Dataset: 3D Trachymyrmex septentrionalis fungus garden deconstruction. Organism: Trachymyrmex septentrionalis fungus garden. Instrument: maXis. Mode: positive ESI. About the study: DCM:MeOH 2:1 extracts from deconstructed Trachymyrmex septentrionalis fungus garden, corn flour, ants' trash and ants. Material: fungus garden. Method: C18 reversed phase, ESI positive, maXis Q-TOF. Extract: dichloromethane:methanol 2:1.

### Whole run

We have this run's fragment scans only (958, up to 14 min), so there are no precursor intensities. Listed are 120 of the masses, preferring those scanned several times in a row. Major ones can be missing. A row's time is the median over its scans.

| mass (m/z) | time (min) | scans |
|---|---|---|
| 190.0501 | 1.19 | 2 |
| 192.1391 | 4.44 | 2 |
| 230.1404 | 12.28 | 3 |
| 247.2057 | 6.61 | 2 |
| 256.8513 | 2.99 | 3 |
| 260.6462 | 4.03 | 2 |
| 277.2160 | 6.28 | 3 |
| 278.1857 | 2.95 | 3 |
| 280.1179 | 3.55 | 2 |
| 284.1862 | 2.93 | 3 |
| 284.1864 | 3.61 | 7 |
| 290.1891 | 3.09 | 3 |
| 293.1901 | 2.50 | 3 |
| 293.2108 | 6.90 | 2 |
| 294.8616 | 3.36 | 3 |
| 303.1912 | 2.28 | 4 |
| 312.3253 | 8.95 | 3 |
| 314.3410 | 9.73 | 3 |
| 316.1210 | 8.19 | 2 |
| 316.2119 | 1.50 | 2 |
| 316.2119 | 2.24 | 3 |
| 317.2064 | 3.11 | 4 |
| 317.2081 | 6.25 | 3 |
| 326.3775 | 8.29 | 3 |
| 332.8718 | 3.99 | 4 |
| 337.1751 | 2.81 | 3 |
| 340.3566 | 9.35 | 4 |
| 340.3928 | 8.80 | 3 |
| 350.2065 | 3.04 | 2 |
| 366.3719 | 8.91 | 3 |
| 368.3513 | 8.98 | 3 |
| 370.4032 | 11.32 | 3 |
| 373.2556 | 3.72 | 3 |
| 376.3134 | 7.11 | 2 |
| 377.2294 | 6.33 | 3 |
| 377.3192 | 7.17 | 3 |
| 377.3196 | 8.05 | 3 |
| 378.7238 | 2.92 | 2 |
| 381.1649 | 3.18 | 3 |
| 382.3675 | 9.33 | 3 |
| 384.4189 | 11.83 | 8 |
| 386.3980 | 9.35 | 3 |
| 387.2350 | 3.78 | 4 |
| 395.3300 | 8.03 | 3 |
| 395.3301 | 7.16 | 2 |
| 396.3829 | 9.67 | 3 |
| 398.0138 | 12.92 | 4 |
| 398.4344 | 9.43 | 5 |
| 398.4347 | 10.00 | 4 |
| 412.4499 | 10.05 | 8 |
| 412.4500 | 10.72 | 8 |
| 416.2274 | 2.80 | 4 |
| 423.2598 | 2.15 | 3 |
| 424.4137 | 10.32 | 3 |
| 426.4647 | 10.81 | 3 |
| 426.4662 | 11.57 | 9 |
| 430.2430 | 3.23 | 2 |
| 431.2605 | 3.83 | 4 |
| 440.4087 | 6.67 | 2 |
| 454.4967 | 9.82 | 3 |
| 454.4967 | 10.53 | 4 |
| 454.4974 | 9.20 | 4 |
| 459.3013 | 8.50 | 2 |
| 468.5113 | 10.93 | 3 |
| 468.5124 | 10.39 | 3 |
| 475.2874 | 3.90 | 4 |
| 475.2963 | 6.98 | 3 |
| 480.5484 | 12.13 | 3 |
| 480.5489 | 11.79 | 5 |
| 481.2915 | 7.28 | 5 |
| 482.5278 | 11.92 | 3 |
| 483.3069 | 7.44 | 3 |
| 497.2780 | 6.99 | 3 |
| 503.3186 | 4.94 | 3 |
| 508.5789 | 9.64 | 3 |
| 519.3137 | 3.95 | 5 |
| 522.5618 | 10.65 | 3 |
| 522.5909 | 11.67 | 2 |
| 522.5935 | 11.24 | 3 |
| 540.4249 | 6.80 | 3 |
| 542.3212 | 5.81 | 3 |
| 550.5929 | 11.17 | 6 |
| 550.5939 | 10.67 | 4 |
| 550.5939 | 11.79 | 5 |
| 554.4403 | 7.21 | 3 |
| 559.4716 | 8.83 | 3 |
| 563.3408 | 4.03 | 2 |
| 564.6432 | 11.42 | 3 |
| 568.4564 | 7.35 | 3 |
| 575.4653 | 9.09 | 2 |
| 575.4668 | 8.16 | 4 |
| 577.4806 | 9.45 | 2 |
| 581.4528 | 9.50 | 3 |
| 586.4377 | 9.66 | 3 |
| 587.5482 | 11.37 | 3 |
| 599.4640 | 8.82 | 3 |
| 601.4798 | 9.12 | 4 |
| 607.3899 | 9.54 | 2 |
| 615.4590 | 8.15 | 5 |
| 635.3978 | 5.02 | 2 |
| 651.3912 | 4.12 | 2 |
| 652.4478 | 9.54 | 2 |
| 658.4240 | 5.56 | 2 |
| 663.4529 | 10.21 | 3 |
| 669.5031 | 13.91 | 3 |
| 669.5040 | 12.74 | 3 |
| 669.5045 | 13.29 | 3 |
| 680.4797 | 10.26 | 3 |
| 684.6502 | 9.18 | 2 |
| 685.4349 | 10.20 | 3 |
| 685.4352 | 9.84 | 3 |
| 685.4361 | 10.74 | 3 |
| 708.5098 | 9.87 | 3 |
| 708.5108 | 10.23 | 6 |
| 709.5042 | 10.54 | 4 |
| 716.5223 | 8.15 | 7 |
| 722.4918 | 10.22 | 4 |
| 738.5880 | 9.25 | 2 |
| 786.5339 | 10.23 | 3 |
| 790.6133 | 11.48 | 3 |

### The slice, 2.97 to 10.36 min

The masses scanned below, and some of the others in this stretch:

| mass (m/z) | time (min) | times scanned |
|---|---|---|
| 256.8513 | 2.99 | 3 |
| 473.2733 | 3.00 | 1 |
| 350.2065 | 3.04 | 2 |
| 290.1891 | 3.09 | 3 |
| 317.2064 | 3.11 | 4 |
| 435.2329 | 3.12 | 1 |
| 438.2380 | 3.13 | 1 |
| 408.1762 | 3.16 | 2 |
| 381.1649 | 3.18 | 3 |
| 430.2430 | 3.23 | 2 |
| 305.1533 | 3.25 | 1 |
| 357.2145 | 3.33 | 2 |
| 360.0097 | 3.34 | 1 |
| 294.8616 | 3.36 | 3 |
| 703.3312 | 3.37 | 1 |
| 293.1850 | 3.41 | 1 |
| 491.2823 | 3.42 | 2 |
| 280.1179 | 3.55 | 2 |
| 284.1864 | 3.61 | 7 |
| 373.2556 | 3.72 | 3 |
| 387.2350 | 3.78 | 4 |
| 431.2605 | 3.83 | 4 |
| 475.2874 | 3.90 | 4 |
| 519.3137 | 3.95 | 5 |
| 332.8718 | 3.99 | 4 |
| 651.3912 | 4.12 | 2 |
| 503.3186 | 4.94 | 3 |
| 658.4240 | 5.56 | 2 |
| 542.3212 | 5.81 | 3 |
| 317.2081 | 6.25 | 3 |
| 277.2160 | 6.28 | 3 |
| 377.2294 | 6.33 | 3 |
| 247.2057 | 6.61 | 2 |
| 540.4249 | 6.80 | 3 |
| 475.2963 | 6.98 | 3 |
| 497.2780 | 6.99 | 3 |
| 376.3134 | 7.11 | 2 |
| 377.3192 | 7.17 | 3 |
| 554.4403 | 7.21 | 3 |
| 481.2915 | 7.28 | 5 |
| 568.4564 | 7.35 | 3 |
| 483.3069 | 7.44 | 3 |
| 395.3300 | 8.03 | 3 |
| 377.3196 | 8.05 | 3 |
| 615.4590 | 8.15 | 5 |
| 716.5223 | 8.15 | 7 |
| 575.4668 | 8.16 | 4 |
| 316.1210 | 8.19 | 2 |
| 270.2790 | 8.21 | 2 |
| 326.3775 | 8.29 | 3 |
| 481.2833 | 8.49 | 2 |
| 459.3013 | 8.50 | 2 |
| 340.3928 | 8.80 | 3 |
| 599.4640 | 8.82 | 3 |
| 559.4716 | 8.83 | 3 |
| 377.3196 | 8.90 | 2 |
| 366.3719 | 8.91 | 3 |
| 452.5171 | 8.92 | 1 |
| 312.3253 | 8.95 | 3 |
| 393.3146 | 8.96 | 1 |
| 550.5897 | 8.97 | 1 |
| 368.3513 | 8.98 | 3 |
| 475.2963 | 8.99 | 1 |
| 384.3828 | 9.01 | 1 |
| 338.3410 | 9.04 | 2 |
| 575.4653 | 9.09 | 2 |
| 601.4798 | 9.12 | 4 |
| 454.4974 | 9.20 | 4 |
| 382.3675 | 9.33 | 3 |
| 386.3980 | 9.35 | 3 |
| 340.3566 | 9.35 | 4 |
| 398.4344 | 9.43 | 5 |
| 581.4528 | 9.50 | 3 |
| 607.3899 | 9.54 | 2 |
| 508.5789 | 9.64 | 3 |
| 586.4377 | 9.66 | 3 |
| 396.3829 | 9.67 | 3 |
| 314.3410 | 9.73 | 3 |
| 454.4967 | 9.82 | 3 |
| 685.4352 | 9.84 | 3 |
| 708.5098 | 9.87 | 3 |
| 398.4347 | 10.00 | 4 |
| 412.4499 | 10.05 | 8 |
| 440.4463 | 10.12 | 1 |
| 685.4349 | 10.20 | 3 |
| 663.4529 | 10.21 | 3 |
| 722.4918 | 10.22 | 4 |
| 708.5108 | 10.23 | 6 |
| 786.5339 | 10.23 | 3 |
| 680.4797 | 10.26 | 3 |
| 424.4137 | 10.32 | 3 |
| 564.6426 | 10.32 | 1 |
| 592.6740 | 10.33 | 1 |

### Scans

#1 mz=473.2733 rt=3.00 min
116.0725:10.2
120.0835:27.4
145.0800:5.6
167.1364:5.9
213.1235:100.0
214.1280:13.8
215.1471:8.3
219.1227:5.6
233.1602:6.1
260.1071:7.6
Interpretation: Likely formula C25H36N4O5 ([M+H]+, ion C25H37N4O5+). This scan alone may not settle the call.
Annotated peaks:
  m/z 260.1071 C18H14NO+
  m/z 233.1602 C9H21N4O3+
  m/z 219.1227 C10H19O5+
  m/z 213.1235 C10H17N2O3+
Candidates for C25H36N4O5 [M+H]+, with the chance of each:
  Ile-Phe-Pro-Pro, CCC(C)C(N)C(=O)NC(Cc1ccccc1)C(=O)N1CCCC1C(=O)N1CCCC1C(=O)O: 0.09
  CCC(C)C(NC(=O)C(N)Cc1ccccc1)C(=O)N1CCCC1C(=O)N1CCCC1C(=O)O (in silico): 0.09
  CC(C)CC(NC(=O)C(N)Cc1ccccc1)C(=O)N1CCCC1C(=O)N1CCCC1C(=O)O (in silico): 0.08
  other: 0.74

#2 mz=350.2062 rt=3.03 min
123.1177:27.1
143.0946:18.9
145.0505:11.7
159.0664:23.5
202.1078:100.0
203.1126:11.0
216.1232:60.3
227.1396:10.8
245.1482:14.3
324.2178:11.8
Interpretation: Small ions: 123.1177 C9H15+. Formula candidates: C18H28N3O4+, score 0.29.

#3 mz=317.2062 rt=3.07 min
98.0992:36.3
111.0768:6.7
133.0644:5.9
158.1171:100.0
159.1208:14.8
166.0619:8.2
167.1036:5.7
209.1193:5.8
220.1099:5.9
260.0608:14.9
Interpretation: Likely formula C15H28N2O5 ([M+H]+, ion C15H29N2O5+). This scan alone may not settle the call.
Annotated peaks:
  m/z 209.1193 C12H17O3+
  m/z 167.1036 C5H15N2O4+
  m/z 158.1171 C8H16NO2+
  m/z 133.0644 C9H9O+

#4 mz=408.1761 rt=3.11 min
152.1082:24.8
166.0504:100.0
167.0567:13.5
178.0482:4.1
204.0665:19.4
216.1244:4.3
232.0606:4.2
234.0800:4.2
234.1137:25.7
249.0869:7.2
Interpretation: Best ion formula, uncertain: C19H26N3O7+.
Annotated peaks:
  m/z 249.0869 C12H13N2O4+
  m/z 234.1137 C13H16NO3+
  m/z 232.0606 C12H10NO4+
  m/z 216.1244 C10H18NO4+
  m/z 204.0665 C11H10NO3+
  m/z 166.0504 C8H8NO3+
  m/z 152.1082 C9H14NO+

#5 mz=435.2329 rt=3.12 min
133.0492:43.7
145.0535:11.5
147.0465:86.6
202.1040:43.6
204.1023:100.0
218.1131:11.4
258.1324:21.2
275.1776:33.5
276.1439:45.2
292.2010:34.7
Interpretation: No confident match or formula.

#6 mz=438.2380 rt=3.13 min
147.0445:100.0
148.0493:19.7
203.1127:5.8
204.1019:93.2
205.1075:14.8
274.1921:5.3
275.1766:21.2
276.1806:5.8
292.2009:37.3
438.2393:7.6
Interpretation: Likely Dicoumaroyl Spermidine, O=C(C=Cc1ccc(O)cc1)NCCCCNCCCNC(=O)C=Cc1ccc(O)cc1 (C25H31N3O4, [M+H]+).
Annotated peaks:
  m/z 438.2393 C25H32N3O4+ (precursor)
  m/z 275.1766 C16H23N2O2+
  m/z 274.1921 C16H24N3O+
  m/z 204.1019 C12H14NO2+ from *CCCNC(=O)C=Cc1ccc(O)cc1
  m/z 147.0445 C9H7O2+ coumaroyl acylium
Candidates for C25H31N3O4 [M+H]+, with the chance of each:
  Dicoumaroyl Spermidine, O=C(C=Cc1ccc(O)cc1)NCCCCNCCCNC(=O)C=Cc1ccc(O)cc1: 0.77
  O=C1CC(c2ccc(O)cc2)NCCCN(C(=O)C=Cc2ccc(O)cc2)CCCCN1: 0.07
  other: 0.16

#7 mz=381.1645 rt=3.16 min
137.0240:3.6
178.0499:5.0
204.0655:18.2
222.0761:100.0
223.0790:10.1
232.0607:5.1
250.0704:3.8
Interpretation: Likely formula C18H24N2O7 ([M+H]+, ion C18H25N2O7+). Likely class: Carboxylic acids and derivatives.
Annotated peaks:
  m/z 232.0607 C12H10NO4+
  m/z 222.0761 C11H12NO4+
  m/z 204.0655 C11H10NO3+
  m/z 178.0499 C9H8NO3+

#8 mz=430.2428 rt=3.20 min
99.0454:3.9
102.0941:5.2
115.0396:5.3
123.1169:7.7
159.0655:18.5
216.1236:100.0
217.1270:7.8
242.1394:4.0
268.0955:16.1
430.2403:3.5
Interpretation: Likely COC(=O)CCC(=O)OCCN1C(C)(C)CC(OC(=O)CCC(=O)OC)CC1(C)C (C21H35NO8, [M+H]+). Likely class: Carboxylic acids and derivatives.
Annotated peaks:
  m/z 430.2403 C21H36NO8+ (precursor)
  m/z 268.0955 C13H16O6+•
  m/z 242.1394 C12H20NO4+
  m/z 216.1236 C10H18NO4+
  m/z 159.0655 C7H11O4+ from *CCOC(=O)CCC(=O)OC
  m/z 123.1169 C9H15+
  m/z 115.0396 C5H7O3+ from *C(=O)CCC(=O)OC
Candidates for C21H35NO8 [M+H]+, with the chance of each:
  COC(=O)CCC(=O)OCCN1C(C)(C)CC(OC(=O)CCC(=O)OC)CC1(C)C: 0.77
  other: 0.23

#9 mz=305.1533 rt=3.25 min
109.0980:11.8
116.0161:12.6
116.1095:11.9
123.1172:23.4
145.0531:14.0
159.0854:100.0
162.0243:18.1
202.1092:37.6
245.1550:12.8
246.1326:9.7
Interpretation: Likely formula C13H24N2O4S ([M+H]+, ion C13H25N2O4S+). This scan alone may not settle the call.
Annotated peaks:
  m/z 202.1092 C9H16NO4+
  m/z 162.0243 C8H6N2S+•
  m/z 159.0854 C8H15OS+
  m/z 145.0531 C9H7NO+•
  m/z 123.1172 C9H15+
  m/z 116.0161 C4H6NOS+

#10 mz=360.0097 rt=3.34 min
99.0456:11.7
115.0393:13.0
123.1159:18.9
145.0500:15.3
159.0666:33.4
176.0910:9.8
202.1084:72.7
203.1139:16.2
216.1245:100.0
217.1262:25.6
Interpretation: Small ions: 115.0393 C5H7O3+.

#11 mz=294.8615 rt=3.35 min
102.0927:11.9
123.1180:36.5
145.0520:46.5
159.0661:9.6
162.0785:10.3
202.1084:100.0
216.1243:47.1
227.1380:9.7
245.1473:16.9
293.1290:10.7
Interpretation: No confident match or formula.

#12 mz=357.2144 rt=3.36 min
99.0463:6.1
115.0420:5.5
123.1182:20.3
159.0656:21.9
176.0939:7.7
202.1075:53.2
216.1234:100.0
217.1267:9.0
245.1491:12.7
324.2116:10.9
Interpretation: Likely magnesium adduct ion: MgC17H34N2O2Cl+.

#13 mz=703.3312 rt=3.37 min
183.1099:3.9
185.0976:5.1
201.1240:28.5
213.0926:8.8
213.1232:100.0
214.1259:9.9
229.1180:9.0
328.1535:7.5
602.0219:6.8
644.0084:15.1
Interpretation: Likely formula C33H46N6O11 ([M+H]+, ion C33H47N6O11+).
Annotated peaks:
  m/z 213.1232 C10H17N2O3+
  m/z 213.0926 C14H13O2+
  m/z 201.1240 C9H17N2O3+
  m/z 185.0976 C13H13O+

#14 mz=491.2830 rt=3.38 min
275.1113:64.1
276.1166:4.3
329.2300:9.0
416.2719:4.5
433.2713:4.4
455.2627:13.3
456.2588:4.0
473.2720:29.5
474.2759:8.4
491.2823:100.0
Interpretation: Mass differences fit 2 H2O to 455.2627, C6H10O5 to 329.2300.

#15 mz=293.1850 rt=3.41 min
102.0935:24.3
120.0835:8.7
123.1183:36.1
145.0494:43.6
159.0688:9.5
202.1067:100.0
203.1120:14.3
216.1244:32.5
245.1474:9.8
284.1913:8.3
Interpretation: Small ions: 123.1183 C9H15+.

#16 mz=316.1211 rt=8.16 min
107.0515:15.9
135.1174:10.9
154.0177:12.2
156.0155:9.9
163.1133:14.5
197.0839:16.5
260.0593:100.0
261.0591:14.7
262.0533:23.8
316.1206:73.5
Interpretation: Likely Bumetrizole, Cc1cc(-n2nc3ccc(Cl)cc3n2)c(O)c(C(C)(C)C)c1 (C17H18ClN3O, [M+H]+). Likely class: Azoles.
Annotated peaks:
  m/z 316.1206 C17H19ClN3O+ (precursor)
  m/z 260.0593 C13H11ClN3O+ from *c1cc(C)cc(-n2nc3ccc(Cl)cc3n2)c1O
  m/z 197.0839 C10H14ClN2+
  m/z 163.1133 C11H15O+ from *c1cc(C)cc(C(C)(C)C)c1O
  m/z 154.0177 C6H5ClN3+ from *n1nc2ccc(Cl)cc2n1
  m/z 135.1174 C10H15+
Candidates for C17H18ClN3O [M+H]+, with the chance of each:
  Bumetrizole, Cc1cc(-n2nc3ccc(Cl)cc3n2)c(O)c(C(C)(C)C)c1: 0.87
  other: 0.13

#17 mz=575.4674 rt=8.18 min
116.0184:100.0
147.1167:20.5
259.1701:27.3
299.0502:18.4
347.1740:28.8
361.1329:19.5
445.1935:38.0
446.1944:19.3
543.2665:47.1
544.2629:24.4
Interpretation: Best ion formula, uncertain: C36H63O5+. This scan alone may not settle the call. Some main peaks are unassigned, so the spectrum may be mixed.

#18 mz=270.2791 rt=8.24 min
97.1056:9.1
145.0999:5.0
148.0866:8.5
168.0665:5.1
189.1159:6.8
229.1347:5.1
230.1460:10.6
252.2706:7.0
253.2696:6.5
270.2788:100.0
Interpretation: Best ion formula, uncertain: C17H36NO+.

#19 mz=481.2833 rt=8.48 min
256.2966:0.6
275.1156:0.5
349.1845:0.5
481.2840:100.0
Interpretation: Ion formula C28H43NaO3P+; adduct and structure open. This ion alone may not settle the call.

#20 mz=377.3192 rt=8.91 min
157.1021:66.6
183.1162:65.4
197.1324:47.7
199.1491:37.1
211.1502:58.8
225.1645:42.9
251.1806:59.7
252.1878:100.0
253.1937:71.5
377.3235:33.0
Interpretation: Best ion formula, uncertain: C28H41+.
Annotated peaks:
  m/z 377.3235 C28H41+ (precursor)
  m/z 252.1878 C19H24+•
  m/z 251.1806 C19H23+
  m/z 225.1645 C17H21+
  m/z 211.1502 C16H19+
  m/z 199.1491 C15H19+
  m/z 197.1324 C15H17+
  m/z 157.1021 C12H13+
Candidates, with the chance of each:
  CC(C)C(C)C=CC(C)C1CC=C2C3=C(CCC21C)C1(C)CCC(O)CC1=CC3 as [M+H-H2O]+: 0.08
  CC(C)C(C)C=CC(C)C1CCC2C3=CC=C4C=CCCC4(C)C3=CCC21C as [M+H]+: 0.07
  other: 0.85

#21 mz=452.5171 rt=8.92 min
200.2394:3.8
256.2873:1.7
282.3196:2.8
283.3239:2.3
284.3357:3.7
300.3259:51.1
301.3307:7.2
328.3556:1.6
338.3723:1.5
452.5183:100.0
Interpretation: Best ion formula, uncertain: C31H66N+.

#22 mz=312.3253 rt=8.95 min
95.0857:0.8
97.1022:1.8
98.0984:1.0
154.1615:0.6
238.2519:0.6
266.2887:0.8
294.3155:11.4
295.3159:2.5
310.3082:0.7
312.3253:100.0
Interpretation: Likely formula C20H41NO ([M+H]+, ion C20H42NO+).
Annotated peaks:
  m/z 312.3253 C20H42NO+ (precursor)
  m/z 294.3155 C20H40N+
  m/z 97.1022 C7H13+
  m/z 95.0857 C7H11+

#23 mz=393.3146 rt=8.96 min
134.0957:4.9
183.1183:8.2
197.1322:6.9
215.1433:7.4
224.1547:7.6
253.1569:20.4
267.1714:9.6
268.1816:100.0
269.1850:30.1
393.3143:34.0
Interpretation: Best ion formula, uncertain: C28H41O+. This scan alone may not settle the call.
Annotated peaks:
  m/z 393.3143 C28H41O+ (precursor)
  m/z 268.1816 C19H24O+•
  m/z 215.1433 C15H19O+
  m/z 197.1322 C15H17+
  m/z 183.1183 C14H15+
Candidates for C28H40O [M+H]+, with the chance of each:
  Ergosta-4,6,8(14),22-tetraen-3-one, CC(C)C(C)C=CC(C)C1CCC2=C3C=CC4=CC(=O)CCC4(C)C3CCC21C: 0.17
  CC(C)C(C)C=CC(C)C1CCC2C3C=CC4=CC(=O)CCC4(C)C3=CCC12C: 0.09
  24-methylenecholesta-4,6,8(14)-trien-3-one, C=C(CCC(C)C1CCC2=C3C=CC4=CC(=O)CCC4(C)C3CCC21C)C(C)C: 0.04
  other: 0.70

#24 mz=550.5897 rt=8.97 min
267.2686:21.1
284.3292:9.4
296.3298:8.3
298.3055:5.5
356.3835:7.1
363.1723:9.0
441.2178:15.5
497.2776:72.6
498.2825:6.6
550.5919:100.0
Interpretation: Best ion formula, uncertain: C37H76NO+. This scan alone may not settle the call.

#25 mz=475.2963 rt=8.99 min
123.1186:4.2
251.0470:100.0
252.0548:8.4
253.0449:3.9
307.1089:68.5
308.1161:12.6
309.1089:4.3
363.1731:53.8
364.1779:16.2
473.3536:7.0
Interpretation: Likely formula C28H43O4P ([M+H]+, ion C28H44O4P+). Likely class: Organic phosphoric acids and derivatives.
Annotated peaks:
  m/z 363.1731 C20H28O4P+
  m/z 307.1089 C16H20O4P+
  m/z 251.0470 C12H12O4P+

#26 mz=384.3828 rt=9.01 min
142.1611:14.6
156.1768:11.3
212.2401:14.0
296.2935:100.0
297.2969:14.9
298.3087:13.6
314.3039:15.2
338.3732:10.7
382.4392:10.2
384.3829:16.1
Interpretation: Ion formula C24H50NO2+; adduct and structure open. This scan alone may not settle the call.

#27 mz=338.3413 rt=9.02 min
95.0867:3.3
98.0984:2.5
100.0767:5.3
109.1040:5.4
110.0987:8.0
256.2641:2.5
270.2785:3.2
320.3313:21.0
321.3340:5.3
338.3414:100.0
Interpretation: Ion formula C22H44NO+; adduct and structure open. This scan alone may not settle the call.
Annotated peaks:
  m/z 338.3414 C22H44NO+ (precursor)
  m/z 320.3313 C22H42N+
  m/z 270.2785 C17H36NO+
  m/z 256.2641 C16H34NO+
  m/z 100.0767 C5H10NO+
  m/z 95.0867 C7H11+

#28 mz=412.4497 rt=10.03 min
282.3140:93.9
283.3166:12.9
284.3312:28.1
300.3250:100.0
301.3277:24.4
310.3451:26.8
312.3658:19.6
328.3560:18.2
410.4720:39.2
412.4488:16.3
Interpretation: Best ion formula, uncertain: C27H58NO+. This scan alone may not settle the call.

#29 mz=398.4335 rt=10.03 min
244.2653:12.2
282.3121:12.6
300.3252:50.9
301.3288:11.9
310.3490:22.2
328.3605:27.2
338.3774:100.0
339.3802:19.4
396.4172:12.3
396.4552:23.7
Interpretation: Best ion formula, uncertain: C26H56NO+. This scan alone may not settle the call.
Annotated peaks:
  m/z 338.3774 C23H48N+
  m/z 328.3605 C21H46NO+
  m/z 310.3490 C21H44N+
  m/z 300.3252 C19H42NO+
  m/z 244.2653 C15H34NO+

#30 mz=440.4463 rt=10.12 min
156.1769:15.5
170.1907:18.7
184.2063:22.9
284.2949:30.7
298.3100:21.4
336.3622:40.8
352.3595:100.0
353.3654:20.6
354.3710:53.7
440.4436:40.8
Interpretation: Best ion formula, uncertain: C28H58NO2+.
Annotated peaks:
  m/z 440.4436 C28H58NO2+ (precursor)
  m/z 352.3595 C23H46NO+
  m/z 336.3622 C23H46N+
  m/z 298.3100 C19H40NO+
  m/z 284.2949 C18H38NO+
  m/z 184.2063 C12H26N+
  m/z 170.1907 C11H24N+

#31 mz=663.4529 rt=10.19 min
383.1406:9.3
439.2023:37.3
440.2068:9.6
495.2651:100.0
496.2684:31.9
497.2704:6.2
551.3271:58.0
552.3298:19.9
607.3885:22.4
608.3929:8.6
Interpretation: C42H63O4P, seen as [M+H]+. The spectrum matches Tris(2,4-di-tert-butylphenyl)phosphate, CC(C)(C)c1ccc(OP(=O)(Oc2ccc(C(C)(C)C)cc2C(C)(C)C)Oc2ccc(C(C)(C)C)cc2C(C)(C)C)c(C(C)(C)C)c1 (MSI level 2).
Annotated peaks:
  m/z 551.3271 C34H48O4P+
  m/z 495.2651 C30H40O4P+
  m/z 439.2023 C26H32O4P+
  m/z 383.1406 C22H24O4P+

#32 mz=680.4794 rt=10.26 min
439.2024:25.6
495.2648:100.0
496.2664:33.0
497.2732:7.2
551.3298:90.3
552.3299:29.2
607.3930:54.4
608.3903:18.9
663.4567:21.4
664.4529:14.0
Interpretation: Elutes with scan 31, and the two masses fit one molecule, C42H63O4P, as [M+H]+ there and [M+NH4]+ here. Likely Tris(2,4-di-tert-butylphenyl)phosphate, CC(C)(C)c1ccc(OP(=O)(Oc2ccc(C(C)(C)C)cc2C(C)(C)C)Oc2ccc(C(C)(C)C)cc2C(C)(C)C)c(C(C)(C)C)c1 (C42H63O4P, [M+NH4]+). Likely class: Organic phosphoric acids and derivatives.
Annotated peaks:
  m/z 664.4529 C41H63NO4P+
  m/z 663.4567 C42H64O4P+
  m/z 608.3903 C37H55NO4P+
  m/z 607.3930 C38H56O4P+
  m/z 551.3298 C34H48O4P+
  m/z 495.2648 C30H40O4P+
  m/z 439.2024 C26H32O4P+
Candidates for C42H63O4P [M+NH4]+, with the chance of each:
  Tris(2,4-di-tert-butylphenyl)phosphate, CC(C)(C)c1ccc(OP(=O)(Oc2ccc(C(C)(C)C)cc2C(C)(C)C)Oc2ccc(C(C)(C)C)cc2C(C)(C)C)c(C(C)(C)C)c1: 0.80
  other: 0.20

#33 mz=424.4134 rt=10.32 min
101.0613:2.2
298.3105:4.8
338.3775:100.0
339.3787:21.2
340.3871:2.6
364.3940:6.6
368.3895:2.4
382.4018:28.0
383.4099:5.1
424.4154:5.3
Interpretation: Best ion formula, uncertain: C27H54NO2+.
Annotated peaks:
  m/z 424.4154 C27H54NO2+ (precursor)
  m/z 364.3940 C25H50N+
  m/z 338.3775 C23H48N+
  m/z 298.3105 C19H40NO+

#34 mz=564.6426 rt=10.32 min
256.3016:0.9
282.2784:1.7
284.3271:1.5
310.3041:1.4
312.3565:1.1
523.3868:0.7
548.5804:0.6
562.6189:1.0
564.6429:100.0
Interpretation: Best ion formula, uncertain: C39H82N+. This scan alone may not settle the call.

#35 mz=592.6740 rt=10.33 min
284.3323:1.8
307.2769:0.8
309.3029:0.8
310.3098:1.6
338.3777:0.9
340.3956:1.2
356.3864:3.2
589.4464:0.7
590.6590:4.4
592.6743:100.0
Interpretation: Best ion formula, uncertain: C41H86N+.

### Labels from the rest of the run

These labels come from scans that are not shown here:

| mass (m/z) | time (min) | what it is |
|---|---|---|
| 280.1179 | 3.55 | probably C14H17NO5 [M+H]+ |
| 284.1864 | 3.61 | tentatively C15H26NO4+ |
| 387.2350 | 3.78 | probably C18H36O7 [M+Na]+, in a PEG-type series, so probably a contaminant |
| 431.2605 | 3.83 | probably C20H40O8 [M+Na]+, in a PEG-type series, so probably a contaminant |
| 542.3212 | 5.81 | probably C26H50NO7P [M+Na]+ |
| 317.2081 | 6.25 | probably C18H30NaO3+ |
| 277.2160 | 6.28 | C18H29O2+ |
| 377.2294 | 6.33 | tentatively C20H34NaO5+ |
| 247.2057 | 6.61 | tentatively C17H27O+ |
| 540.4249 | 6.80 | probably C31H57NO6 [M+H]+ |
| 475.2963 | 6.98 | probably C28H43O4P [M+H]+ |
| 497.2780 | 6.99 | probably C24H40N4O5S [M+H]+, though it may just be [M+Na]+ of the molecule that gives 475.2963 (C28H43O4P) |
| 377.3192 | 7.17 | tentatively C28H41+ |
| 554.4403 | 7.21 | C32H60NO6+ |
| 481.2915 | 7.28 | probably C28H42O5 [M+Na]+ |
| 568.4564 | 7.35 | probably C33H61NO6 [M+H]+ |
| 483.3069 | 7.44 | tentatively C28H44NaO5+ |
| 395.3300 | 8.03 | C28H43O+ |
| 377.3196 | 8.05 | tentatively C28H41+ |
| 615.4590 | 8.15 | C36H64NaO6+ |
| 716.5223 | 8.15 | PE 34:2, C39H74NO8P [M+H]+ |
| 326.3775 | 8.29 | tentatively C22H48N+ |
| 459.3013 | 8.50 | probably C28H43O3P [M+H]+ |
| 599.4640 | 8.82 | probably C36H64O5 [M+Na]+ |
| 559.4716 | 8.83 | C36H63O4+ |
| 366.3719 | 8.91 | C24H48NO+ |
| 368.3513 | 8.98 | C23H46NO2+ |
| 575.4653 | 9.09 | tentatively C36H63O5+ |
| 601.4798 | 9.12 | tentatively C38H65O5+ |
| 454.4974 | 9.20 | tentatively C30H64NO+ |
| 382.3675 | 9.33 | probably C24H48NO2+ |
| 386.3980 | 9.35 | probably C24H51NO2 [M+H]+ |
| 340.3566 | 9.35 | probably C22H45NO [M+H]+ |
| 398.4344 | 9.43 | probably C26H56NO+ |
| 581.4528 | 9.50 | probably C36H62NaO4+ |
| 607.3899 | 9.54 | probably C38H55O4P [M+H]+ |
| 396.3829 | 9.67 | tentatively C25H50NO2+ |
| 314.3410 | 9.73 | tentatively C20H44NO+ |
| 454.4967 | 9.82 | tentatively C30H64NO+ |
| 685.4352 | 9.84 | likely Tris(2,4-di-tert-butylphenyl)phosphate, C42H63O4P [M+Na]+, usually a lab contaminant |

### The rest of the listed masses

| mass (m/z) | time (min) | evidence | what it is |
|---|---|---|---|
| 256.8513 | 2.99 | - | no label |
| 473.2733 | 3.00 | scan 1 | probably C25H36N4O5 [M+H]+ |
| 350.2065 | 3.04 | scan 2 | no label |
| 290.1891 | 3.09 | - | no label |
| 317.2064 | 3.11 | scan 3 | probably C15H28N2O5 [M+H]+ |
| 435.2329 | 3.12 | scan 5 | no label |
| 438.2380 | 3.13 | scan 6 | likely Dicoumaroyl Spermidine, C25H31N3O4 [M+H]+ |
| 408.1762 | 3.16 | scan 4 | tentatively C19H26N3O7+ |
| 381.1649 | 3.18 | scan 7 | probably C18H24N2O7 [M+H]+ |
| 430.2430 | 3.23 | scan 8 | likely COC(=O)CCC(=O)OCCN1C(C)(C)CC(OC(=O)CCC(=O)OC)CC1(C)C, C21H35NO8 [M+H]+, usually a lab contaminant |
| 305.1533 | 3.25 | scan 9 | probably C13H24N2O4S [M+H]+ |
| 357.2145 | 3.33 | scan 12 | probably a magnesium adduct ion |
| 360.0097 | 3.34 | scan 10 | no label |
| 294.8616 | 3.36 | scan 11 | no label |
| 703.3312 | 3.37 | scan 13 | probably C33H46N6O11 [M+H]+ |
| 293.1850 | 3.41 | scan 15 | no label |
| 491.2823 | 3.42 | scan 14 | no label |
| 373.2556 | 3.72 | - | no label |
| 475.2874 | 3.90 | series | probably an ethoxylated polymer, in a series 44.026 Da apart in neutral mass |
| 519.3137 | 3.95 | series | probably an ethoxylated polymer, in a series 44.026 Da apart in neutral mass |
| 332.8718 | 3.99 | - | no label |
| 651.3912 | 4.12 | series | probably an ethoxylated polymer, in a series 44.026 Da apart in neutral mass |
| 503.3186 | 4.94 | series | probably an ethoxylated polymer, in a series 44.026 Da apart in neutral mass |
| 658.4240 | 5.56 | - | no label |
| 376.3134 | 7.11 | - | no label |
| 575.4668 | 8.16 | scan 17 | tentatively C36H63O5+ (the spectrum may be mixed) |
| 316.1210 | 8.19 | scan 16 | likely Bumetrizole, C17H18ClN3O [M+H]+, usually a lab contaminant |
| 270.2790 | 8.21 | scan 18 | tentatively C17H36NO+ |
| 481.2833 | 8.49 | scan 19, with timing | probably [M+Na]+ of the molecule that gives 459.3013 (C28H43O3P) |
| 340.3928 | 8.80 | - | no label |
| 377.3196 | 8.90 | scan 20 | tentatively C28H41+ |
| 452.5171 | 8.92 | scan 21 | tentatively C31H66N+ |
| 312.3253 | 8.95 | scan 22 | probably C20H41NO [M+H]+ |
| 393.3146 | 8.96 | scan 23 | tentatively C28H41O+ |
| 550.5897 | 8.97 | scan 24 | tentatively C37H76NO+ |
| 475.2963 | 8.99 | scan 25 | probably C28H43O4P [M+H]+ |
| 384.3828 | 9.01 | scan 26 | probably C24H50NO2+ |
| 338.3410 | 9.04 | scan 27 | probably C22H44NO+ |
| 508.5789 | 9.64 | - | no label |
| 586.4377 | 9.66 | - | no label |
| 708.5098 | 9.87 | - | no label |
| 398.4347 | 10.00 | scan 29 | tentatively C26H56NO+ |
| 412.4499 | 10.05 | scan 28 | tentatively C27H58NO+ |
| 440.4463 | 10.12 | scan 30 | tentatively C28H58NO2+ |
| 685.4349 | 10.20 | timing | probably [M+Na]+ of the molecule that gives 663.4529 (putatively Tris(2,4-di-tert-butylphenyl)phosphate), usually a lab contaminant |
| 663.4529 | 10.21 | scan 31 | putatively Tris(2,4-di-tert-butylphenyl)phosphate, C42H63O4P [M+H]+, usually a lab contaminant |
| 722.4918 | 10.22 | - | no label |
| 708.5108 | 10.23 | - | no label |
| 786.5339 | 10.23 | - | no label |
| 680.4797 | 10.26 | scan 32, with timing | probably [M+NH4]+ of the molecule that gives 663.4529 (putatively Tris(2,4-di-tert-butylphenyl)phosphate), usually a lab contaminant |
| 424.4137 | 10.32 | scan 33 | tentatively C27H54NO2+ |
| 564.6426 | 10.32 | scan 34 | tentatively C39H82N+ |
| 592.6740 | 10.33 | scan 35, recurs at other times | tentatively C41H86N+ (perhaps background, or a peak's tail) |

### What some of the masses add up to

- At 8.50 min, 2 masses probably come from one molecule, C28H43O3P: 459.3013 [M+H]+ and 481.2833 [M+Na]+.
- At 10.21 min, 3 masses probably come from one molecule, putatively Tris(2,4-di-tert-butylphenyl)phosphate (C42H63O4P), usually a lab contaminant: 663.4529 [M+H]+, 685.4349 [M+Na]+ and 680.4797 [M+NH4]+.